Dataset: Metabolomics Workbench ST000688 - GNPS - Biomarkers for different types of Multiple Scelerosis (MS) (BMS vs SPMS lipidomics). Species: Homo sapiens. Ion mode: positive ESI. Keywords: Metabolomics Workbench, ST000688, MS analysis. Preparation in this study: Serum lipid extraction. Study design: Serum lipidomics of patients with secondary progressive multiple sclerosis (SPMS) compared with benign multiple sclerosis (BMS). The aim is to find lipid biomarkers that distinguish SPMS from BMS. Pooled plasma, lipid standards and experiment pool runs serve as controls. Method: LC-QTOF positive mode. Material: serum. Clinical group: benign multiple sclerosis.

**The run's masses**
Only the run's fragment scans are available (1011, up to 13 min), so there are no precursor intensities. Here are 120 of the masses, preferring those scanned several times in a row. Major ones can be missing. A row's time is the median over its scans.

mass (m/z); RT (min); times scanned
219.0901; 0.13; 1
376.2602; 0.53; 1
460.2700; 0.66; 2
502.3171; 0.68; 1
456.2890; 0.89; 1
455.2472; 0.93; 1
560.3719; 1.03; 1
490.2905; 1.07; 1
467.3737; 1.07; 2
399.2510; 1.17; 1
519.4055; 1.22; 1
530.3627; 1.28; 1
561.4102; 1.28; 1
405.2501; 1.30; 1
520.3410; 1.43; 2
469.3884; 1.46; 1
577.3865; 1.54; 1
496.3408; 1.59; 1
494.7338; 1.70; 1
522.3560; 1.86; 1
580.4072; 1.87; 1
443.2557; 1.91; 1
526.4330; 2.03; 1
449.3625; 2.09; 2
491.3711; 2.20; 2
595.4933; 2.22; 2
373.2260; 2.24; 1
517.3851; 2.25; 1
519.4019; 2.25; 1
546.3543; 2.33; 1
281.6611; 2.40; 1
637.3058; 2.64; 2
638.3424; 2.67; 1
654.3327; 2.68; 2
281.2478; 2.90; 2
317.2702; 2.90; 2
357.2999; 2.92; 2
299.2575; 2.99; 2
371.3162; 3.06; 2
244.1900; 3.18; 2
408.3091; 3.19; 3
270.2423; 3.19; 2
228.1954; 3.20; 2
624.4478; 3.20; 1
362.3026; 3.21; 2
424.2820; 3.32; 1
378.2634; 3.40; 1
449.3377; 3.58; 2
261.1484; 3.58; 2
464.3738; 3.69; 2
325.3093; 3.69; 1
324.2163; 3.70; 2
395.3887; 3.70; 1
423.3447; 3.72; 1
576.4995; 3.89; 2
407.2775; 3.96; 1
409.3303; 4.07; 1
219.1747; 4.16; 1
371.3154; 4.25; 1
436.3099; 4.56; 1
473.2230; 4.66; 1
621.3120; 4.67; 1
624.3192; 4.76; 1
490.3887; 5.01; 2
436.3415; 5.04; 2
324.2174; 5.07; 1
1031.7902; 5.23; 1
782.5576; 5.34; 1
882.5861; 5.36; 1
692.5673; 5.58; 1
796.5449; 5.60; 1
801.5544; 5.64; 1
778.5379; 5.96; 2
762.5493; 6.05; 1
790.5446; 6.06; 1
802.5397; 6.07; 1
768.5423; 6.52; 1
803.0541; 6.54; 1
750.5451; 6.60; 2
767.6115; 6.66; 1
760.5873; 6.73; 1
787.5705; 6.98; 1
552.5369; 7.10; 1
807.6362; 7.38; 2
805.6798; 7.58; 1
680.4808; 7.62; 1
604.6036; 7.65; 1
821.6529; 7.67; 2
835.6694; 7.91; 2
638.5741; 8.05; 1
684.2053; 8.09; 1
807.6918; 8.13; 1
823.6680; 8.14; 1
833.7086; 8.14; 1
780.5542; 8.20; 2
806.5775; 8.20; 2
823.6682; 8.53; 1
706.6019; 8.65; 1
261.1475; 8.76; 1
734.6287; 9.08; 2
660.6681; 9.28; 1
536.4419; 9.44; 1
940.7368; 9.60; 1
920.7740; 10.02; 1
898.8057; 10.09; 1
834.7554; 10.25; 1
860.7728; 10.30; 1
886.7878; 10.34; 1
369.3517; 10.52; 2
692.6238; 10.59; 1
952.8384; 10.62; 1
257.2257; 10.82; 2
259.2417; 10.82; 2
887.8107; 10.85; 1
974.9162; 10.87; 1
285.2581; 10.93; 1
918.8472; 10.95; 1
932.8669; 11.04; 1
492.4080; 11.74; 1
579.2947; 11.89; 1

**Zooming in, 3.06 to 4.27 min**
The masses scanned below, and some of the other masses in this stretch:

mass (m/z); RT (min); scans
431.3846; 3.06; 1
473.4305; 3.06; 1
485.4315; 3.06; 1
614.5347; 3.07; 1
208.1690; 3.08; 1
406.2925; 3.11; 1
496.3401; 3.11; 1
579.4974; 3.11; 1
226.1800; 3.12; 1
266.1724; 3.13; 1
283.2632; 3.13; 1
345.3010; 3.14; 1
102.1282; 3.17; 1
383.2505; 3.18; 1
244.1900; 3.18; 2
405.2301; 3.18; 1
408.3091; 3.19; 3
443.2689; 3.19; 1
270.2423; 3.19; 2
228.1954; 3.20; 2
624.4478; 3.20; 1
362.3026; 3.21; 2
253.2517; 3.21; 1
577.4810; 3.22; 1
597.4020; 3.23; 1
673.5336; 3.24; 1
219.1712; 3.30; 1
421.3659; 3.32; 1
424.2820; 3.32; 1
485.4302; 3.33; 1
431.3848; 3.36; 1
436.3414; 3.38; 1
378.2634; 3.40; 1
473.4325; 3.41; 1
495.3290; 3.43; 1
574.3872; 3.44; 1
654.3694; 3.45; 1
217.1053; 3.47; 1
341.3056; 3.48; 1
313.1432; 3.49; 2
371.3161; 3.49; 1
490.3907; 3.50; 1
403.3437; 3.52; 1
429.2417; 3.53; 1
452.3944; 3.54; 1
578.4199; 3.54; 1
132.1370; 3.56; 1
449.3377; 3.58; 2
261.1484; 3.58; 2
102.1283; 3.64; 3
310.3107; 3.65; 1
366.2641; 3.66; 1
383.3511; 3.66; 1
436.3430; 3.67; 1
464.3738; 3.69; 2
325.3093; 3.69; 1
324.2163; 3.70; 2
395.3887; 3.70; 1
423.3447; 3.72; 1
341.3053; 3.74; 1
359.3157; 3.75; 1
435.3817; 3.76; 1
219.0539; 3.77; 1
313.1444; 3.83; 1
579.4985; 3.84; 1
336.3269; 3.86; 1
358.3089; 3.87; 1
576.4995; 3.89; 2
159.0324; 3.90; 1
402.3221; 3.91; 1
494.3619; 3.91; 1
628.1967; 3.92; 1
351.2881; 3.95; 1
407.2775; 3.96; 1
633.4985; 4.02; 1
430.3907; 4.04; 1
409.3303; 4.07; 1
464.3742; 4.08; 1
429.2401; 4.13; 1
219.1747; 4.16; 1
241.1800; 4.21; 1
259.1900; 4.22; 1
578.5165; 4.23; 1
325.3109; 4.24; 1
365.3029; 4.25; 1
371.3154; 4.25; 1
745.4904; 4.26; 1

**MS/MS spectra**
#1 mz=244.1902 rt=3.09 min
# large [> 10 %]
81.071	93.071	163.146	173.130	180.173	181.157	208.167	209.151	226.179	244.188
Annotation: Losses from the precursor: H2O to 226.179, H2O + NH3 to 209.151, 2 H2O to 208.167, CH2O2 + H2O to 180.173. No formula scored well. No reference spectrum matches.

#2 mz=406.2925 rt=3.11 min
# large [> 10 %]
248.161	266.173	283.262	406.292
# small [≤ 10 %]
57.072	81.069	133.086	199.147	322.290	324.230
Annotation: Ion formula probably C22H41NNaO4+. (p = 0.69).
Assigned peaks:
248.161 = C13H23NNaO2+
283.262 = C18H35O2+
406.292 = C22H41NNaO4+ precursor

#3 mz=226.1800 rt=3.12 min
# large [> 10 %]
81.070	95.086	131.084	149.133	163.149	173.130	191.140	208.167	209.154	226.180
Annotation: The ion is C13H24NO2+. This scan alone may not settle the call.

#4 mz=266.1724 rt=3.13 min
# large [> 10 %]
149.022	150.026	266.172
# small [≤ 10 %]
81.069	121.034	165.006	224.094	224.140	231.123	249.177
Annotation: Ion formula probably C13H25NNaO3+. Another ion of the same compound would help confirm this.

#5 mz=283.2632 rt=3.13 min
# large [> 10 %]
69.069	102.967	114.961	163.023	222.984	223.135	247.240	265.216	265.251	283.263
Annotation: The ion is C18H35O2+.

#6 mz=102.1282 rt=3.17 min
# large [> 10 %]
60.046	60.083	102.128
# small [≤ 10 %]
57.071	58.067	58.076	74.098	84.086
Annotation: Ion formula probably C6H16N+.

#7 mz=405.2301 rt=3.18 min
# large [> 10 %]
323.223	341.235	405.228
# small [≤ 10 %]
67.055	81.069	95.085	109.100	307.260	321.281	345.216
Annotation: Small ions: 109.100 C8H13+, 95.085 C7H11+, 67.055 C5H7+. No formula scored well. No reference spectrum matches.

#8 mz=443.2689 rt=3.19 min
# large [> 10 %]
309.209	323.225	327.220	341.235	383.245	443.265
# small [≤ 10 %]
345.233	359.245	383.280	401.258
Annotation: Losses from the precursor: C2H4O2 to 383.245. Candidate ion formulas, none certain: C29H35N2O2+, score 0.13. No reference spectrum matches.

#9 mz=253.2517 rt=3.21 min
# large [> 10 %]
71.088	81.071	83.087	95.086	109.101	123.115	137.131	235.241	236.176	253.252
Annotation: Ion formula probably C17H33O+. This scan alone may not settle the call.

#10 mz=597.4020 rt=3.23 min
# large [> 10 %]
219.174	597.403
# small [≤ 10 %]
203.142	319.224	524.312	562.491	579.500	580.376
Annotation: Candidate ion formulas, none certain: C34H53N4O5+, score 0.22. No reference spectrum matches.

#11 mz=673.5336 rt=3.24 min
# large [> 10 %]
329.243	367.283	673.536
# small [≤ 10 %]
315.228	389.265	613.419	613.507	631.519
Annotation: Candidate ion formulas, none certain: C37H74N2O6P+, score 0.09. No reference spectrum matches.

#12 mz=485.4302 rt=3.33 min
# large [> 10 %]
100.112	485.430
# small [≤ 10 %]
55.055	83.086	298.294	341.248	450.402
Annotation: Ion formula probably C28H57N2O4+. (p = 0.59).
Assigned peaks:
83.086 = C6H11+
100.112 = C6H14N+
485.430 = C28H57N2O4+ precursor

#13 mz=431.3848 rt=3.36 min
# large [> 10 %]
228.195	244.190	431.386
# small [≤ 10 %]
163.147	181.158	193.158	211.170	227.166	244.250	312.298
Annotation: Small ions: 163.147 C12H19+. No formula scored well. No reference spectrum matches.

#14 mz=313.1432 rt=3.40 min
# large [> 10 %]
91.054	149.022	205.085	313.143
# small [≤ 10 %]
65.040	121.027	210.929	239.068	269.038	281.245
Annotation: Tentatively Benzyl butyl phthalate, CCCCOC(=O)c1ccccc1C(=O)OCc1ccccc1 or a related isomer (C19H20O4, [M+H]+). (p = 0.58). Likely class: Benzene and substituted derivatives.
Assigned peaks:
91.054 = C7H7+
121.027 = C7H5O2+
149.022 = C8H5O3+
205.085 = C12H13O3+
313.143 = C19H21O4+ precursor

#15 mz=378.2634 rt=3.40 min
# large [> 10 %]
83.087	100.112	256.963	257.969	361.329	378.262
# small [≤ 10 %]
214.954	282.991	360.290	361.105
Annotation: C22H36NO4+; most likely C22H35NO4 as [M+H]+. No structure assigned. (p = 0.79). Likely class: Benzene and substituted derivatives. This scan alone may not settle the call.
Structure candidates for C22H35NO4 [M+H]+, most likely first:
0.14 CCCCCCCCOC(=O)c1ccccc1C(=O)OCCN(CC)CC
0.86 not listed
Assigned peaks:
100.112 = C6H14N+
378.262 = C22H36NO4+ precursor

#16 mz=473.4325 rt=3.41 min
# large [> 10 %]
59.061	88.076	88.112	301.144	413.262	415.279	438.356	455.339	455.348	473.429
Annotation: Small ions: 88.112 C5H14N+, 88.076 C4H10NO+, 59.061 C2H7N2+. No formula scored well. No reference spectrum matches.

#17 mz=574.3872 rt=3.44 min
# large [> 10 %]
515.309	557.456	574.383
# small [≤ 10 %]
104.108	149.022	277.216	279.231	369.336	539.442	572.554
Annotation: C28H58NNaO7P+; most likely C28H58NO7P as [M+Na]+. No structure assigned. (p = 0.81). Likely class: Glycerophospholipids.
Assigned peaks:
277.216 = C18H29O2+
279.231 = C18H31O2+
369.336 = C23H45O3+
515.309 = C25H49NaO7P+ (C3H9N lost)
574.383 = C28H58NNaO7P+ precursor

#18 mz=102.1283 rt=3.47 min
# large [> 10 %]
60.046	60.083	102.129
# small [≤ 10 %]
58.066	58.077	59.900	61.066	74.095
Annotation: Ion formula probably C6H16N+.

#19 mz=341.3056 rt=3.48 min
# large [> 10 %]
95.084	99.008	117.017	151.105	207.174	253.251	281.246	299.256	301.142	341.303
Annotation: The ion is C21H41O3+.

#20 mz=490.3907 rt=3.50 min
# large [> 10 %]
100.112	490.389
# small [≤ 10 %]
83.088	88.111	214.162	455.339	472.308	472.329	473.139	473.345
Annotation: C30H52NO4+; most likely C30H51NO4 as [M+H]+. No structure assigned. (p = 0.71). Likely class: Steroids and steroid derivatives. This scan alone may not settle the call.
Assigned peaks:
100.112 = C6H14N+
490.389 = C30H52NO4+ precursor

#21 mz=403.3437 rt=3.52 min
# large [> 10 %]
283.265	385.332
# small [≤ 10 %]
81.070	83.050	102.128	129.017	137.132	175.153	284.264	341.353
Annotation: C23H47O5+; most likely C23H46O5 as [M+H]+. No structure assigned. (p = 0.90). Likely class: Fatty Acyls. This scan alone may not settle the call.
Structure candidates for C23H46O5 [M+H]+, most likely first:
0.13 [3-hydroxy-2,2-bis(hydroxymethyl)propyl] octadecanoate, CCCCCCCCCCCCCCCCCC(=O)OCC(CO)(CO)CO
0.03 CC(CCC(C(=O)OCC(CO)(CO)CO)C(C)CC(C)(C)C)CC(C)(C)C
0.84 not listed
Assigned peaks:
81.070 = C6H9+
385.332 = C23H45O4+ (H2O lost)

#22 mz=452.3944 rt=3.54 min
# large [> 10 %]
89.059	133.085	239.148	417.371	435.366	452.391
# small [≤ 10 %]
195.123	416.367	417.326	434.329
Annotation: Tentatively CCCCCCCCCCCCCCOCCOCCOCCOCCOCCO or a related isomer (C24H50O6, [M+NH4]+). (p = 0.51). Likely class: Organooxygen compounds.
Structure candidates for C24H50O6 [M+NH4]+, most likely first:
0.43 CCCCCCCCCCCCCCOCCOCCOCCOCCOCCO
0.05 CCCCCCCCCCCCC(C)OCCOCCOCCOCCOCCO (in silico)
0.52 not listed
Assigned peaks:
195.123 = C8H19O5+
239.148 = C10H23O6+
435.366 = C24H51O6+ (NH3 lost)
452.391 = C24H54NO6+ precursor

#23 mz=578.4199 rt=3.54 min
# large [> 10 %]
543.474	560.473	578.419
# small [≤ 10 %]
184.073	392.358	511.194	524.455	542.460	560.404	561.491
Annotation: Ion formula probably C30H61NO7P+.

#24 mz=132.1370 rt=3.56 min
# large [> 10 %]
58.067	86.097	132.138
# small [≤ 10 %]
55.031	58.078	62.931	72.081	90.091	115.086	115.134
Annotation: Small ions: 90.091 C4H12NO+, 86.097 C5H12N+, 72.081 C4H10N+. No formula scored well. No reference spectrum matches.

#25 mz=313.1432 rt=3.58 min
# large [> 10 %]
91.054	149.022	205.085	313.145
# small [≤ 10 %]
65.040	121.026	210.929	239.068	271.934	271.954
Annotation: Tentatively Benzyl butyl phthalate, CCCCOC(=O)c1ccccc1C(=O)OCc1ccccc1 or a related isomer (C19H20O4, [M+H]+). (p = 0.58). Likely class: Benzene and substituted derivatives.
Assigned peaks:
91.054 = C7H7+
149.022 = C8H5O3+
205.085 = C12H13O3+
313.145 = C19H21O4+ precursor

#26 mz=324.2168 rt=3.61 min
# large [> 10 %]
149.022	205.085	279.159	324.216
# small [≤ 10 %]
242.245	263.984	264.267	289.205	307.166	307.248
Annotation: Ion formula probably C18H30NO4+. This spectrum alone may not be enough to confirm it. (p = 0.58).
Structure candidates for C18H26O4 [M+NH4]+, most likely first:
0.21 Dipentyl phthalate, CCCCCOC(=O)c1ccccc1C(=O)OCCCCC
0.79 not listed
Assigned peaks:
149.022 = C8H5O3+
279.159 = C16H23O4+ (C2H7N lost)
324.216 = C18H30NO4+ precursor

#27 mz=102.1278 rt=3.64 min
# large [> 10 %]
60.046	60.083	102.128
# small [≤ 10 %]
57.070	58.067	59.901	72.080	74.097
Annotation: Ion formula probably C6H16N+.

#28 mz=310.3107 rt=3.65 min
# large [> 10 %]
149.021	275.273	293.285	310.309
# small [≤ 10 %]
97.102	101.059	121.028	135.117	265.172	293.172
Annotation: Ion formula probably C20H40NO+.

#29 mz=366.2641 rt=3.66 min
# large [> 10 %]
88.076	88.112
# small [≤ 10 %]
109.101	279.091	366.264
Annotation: Ion formula probably C21H36NO4+. This scan alone may not settle the call. (p = 0.80).
Assigned peaks:
88.076 = C4H10NO+
88.112 = C5H14N+
366.264 = C21H36NO4+ precursor

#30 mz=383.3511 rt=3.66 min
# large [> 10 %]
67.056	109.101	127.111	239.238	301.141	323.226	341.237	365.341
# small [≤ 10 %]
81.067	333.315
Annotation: Ion formula probably C24H47O3+. (p = 0.81).
Structure candidates for C24H46O3 [M+H]+, most likely first:
0.04 CCC=CCC(O)CCOC(=O)CCCCCCCCCCCCCCC (in silico)
0.04 4-(oxolan-2-yl)butan-2-yl hexadecanoate, CCCCCCCCCCCCCCCC(=O)OC(C)CCC1CCCO1
0.03 CCCCCCCCCCCCCCCC(=O)OC1CCC(C)OC1(C)C (in silico)
0.89 not listed
Assigned peaks:
109.101 = C8H13+
127.111 = C8H15O+
239.238 = C16H31O+
333.315 = C23H41O+
365.341 = C24H45O2+ (H2O lost)

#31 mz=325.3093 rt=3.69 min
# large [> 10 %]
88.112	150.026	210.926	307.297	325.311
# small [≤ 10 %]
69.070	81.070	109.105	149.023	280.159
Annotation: Losses from the precursor: H2O to 307.297. Small ions: 88.112 C5H14N+, 81.070 C6H9+, 69.070 C5H9+. No formula scored well. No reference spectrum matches.

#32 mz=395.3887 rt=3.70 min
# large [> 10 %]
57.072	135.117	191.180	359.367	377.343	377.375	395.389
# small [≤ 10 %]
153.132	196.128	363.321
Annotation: Ion formula probably C26H51O2+. (p = 0.85).
Assigned peaks:
135.117 = C10H15+
191.180 = C14H23+
359.367 = C26H47+ (2 H2O lost)
377.375 = C26H49O+ (H2O lost)
395.389 = C26H51O2+ precursor

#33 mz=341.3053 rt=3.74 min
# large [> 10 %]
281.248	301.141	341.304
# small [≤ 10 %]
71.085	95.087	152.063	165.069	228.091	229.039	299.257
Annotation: Ion formula probably C21H41O3+.

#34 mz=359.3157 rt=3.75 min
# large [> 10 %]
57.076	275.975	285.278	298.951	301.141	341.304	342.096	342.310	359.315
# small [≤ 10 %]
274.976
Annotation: The ion is C21H43O4+.

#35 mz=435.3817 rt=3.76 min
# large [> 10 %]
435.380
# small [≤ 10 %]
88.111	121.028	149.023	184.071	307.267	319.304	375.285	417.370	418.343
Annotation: Ion formula probably C28H51O3+. This scan alone may not settle the call.

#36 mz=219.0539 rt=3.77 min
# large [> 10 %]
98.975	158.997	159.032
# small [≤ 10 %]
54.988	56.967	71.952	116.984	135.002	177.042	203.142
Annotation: Reads as metal adduct ion. (p = 0.60)

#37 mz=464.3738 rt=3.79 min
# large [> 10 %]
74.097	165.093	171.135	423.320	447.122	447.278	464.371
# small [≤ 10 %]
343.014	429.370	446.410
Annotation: Ion formula probably C28H50NO4+. This scan alone may not settle the call.

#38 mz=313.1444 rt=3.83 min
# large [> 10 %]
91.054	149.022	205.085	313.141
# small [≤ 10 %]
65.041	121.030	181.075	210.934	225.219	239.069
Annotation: Tentatively Benzyl butyl phthalate, CCCCOC(=O)c1ccccc1C(=O)OCc1ccccc1 or a related isomer (C19H20O4, [M+H]+). (p = 0.58). Likely class: Benzene and substituted derivatives.
Assigned peaks:
91.054 = C7H7+
149.022 = C8H5O3+
205.085 = C12H13O3+
239.069 = C15H11O3+ (C4H10O lost)
313.141 = C19H21O4+ precursor

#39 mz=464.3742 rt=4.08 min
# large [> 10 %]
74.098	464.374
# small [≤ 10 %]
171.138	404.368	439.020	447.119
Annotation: Ion formula probably C28H50NO4+. This scan alone may not settle the call.

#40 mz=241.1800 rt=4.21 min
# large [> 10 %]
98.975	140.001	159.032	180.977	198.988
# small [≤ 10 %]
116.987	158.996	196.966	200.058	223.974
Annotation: The ion is C14H25O3+. Another ion of the same compound would help confirm this. Some main peaks are unassigned, so the spectrum may be mixed.

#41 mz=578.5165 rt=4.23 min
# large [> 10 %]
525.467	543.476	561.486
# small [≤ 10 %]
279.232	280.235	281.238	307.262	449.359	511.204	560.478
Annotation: C36H68NO4+; most likely C36H64O4 as [M+NH4]+. No structure assigned. (p = 0.86). Likely class: Fatty Acyls.
Assigned peaks:
279.232 = C18H31O2+
449.359 = C28H49O4+
525.467 = C36H61O2+ (2 H2O + NH3 lost)
543.476 = C36H63O3+ (H2O + NH3 lost)
561.486 = C36H65O4+ (NH3 lost)

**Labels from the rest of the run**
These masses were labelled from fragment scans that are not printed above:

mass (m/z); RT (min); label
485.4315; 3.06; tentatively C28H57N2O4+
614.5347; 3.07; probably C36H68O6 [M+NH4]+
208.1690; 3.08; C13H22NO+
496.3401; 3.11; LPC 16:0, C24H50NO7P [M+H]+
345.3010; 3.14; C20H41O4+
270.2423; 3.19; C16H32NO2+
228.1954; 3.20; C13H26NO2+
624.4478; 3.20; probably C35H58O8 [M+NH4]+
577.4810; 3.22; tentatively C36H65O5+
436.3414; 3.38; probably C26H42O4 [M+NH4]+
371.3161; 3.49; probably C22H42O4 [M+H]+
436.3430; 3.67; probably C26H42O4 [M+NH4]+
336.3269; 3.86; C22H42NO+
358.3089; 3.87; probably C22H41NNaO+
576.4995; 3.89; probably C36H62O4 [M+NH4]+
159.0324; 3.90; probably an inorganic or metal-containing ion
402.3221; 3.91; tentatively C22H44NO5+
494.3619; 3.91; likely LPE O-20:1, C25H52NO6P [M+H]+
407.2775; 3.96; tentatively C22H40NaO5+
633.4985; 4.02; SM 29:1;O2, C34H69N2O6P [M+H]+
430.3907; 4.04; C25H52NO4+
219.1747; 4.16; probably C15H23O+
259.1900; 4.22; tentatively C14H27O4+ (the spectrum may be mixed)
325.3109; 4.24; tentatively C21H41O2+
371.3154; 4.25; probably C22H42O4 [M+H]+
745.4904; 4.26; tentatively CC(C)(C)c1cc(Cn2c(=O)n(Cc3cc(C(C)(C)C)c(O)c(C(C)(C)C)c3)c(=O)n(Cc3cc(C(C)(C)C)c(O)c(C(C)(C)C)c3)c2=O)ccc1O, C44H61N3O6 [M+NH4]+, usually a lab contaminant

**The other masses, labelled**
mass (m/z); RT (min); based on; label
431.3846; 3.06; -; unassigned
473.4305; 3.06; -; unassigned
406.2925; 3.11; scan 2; tentatively C22H41NNaO4+
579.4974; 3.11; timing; probably [M+H-H2O]+ of the molecule that gives 614.5347 (C36H68O6)
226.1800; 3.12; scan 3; probably C13H24NO2+
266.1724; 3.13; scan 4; tentatively C13H25NNaO3+
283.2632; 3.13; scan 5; probably C18H35O2+
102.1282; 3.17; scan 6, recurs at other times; tentatively C6H16N+ (perhaps background, or a peak's tail)
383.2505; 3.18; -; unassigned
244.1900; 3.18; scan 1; unassigned
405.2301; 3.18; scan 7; unassigned
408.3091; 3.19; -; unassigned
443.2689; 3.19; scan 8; unassigned
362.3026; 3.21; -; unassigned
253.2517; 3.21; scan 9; tentatively C17H33O+
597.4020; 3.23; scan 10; unassigned
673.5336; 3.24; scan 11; unassigned
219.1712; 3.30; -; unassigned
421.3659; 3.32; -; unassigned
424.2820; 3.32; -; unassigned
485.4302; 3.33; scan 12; tentatively C28H57N2O4+
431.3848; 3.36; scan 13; unassigned
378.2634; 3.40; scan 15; probably C22H35NO4 [M+H]+
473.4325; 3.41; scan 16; unassigned
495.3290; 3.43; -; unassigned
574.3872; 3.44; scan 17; probably C28H58NO7P [M+Na]+
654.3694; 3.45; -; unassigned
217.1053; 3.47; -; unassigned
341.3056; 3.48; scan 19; probably C21H41O3+
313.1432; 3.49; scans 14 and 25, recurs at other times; tentatively Benzyl butyl phthalate or an isomer, C19H20O4 [M+H]+, usually a lab contaminant (perhaps background, or a peak's tail)
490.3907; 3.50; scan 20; probably C30H51NO4 [M+H]+
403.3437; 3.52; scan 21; probably C23H46O5 [M+H]+
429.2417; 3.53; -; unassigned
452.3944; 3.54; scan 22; tentatively CCCCCCCCCCCCCCOCCOCCOCCOCCOCCO or an isomer, C24H50O6 [M+NH4]+, usually a lab contaminant
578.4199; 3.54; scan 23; tentatively C30H61NO7P+
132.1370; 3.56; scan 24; unassigned
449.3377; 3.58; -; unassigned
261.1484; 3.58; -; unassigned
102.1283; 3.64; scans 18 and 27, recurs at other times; tentatively C6H16N+ (perhaps background, or a peak's tail)
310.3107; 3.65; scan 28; tentatively C20H40NO+
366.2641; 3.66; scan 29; tentatively C21H36NO4+
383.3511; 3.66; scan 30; tentatively C24H47O3+
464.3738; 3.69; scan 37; tentatively C28H50NO4+
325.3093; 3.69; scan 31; unassigned
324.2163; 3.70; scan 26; tentatively C18H30NO4+
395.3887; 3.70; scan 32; tentatively C26H51O2+
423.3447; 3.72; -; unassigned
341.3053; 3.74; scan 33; tentatively C21H41O3+
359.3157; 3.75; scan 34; probably C21H43O4+
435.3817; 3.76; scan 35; tentatively C28H51O3+
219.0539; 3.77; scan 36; probably a metal adduct ion
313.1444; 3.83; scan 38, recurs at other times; tentatively Benzyl butyl phthalate or an isomer, C19H20O4 [M+H]+, usually a lab contaminant (perhaps background, or a peak's tail)
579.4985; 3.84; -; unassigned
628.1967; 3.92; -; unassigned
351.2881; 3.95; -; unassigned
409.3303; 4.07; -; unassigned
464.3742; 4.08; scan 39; tentatively C28H50NO4+
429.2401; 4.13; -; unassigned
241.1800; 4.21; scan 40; probably C14H25O3+ (the spectrum may be mixed)
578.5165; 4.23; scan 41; probably C36H64O4 [M+NH4]+
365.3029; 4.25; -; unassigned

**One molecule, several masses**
- At 3.07 min, 2 masses probably come from one molecule, C36H68O6: 614.5347 [M+NH4]+ and 579.4974 [M+H-H2O]+.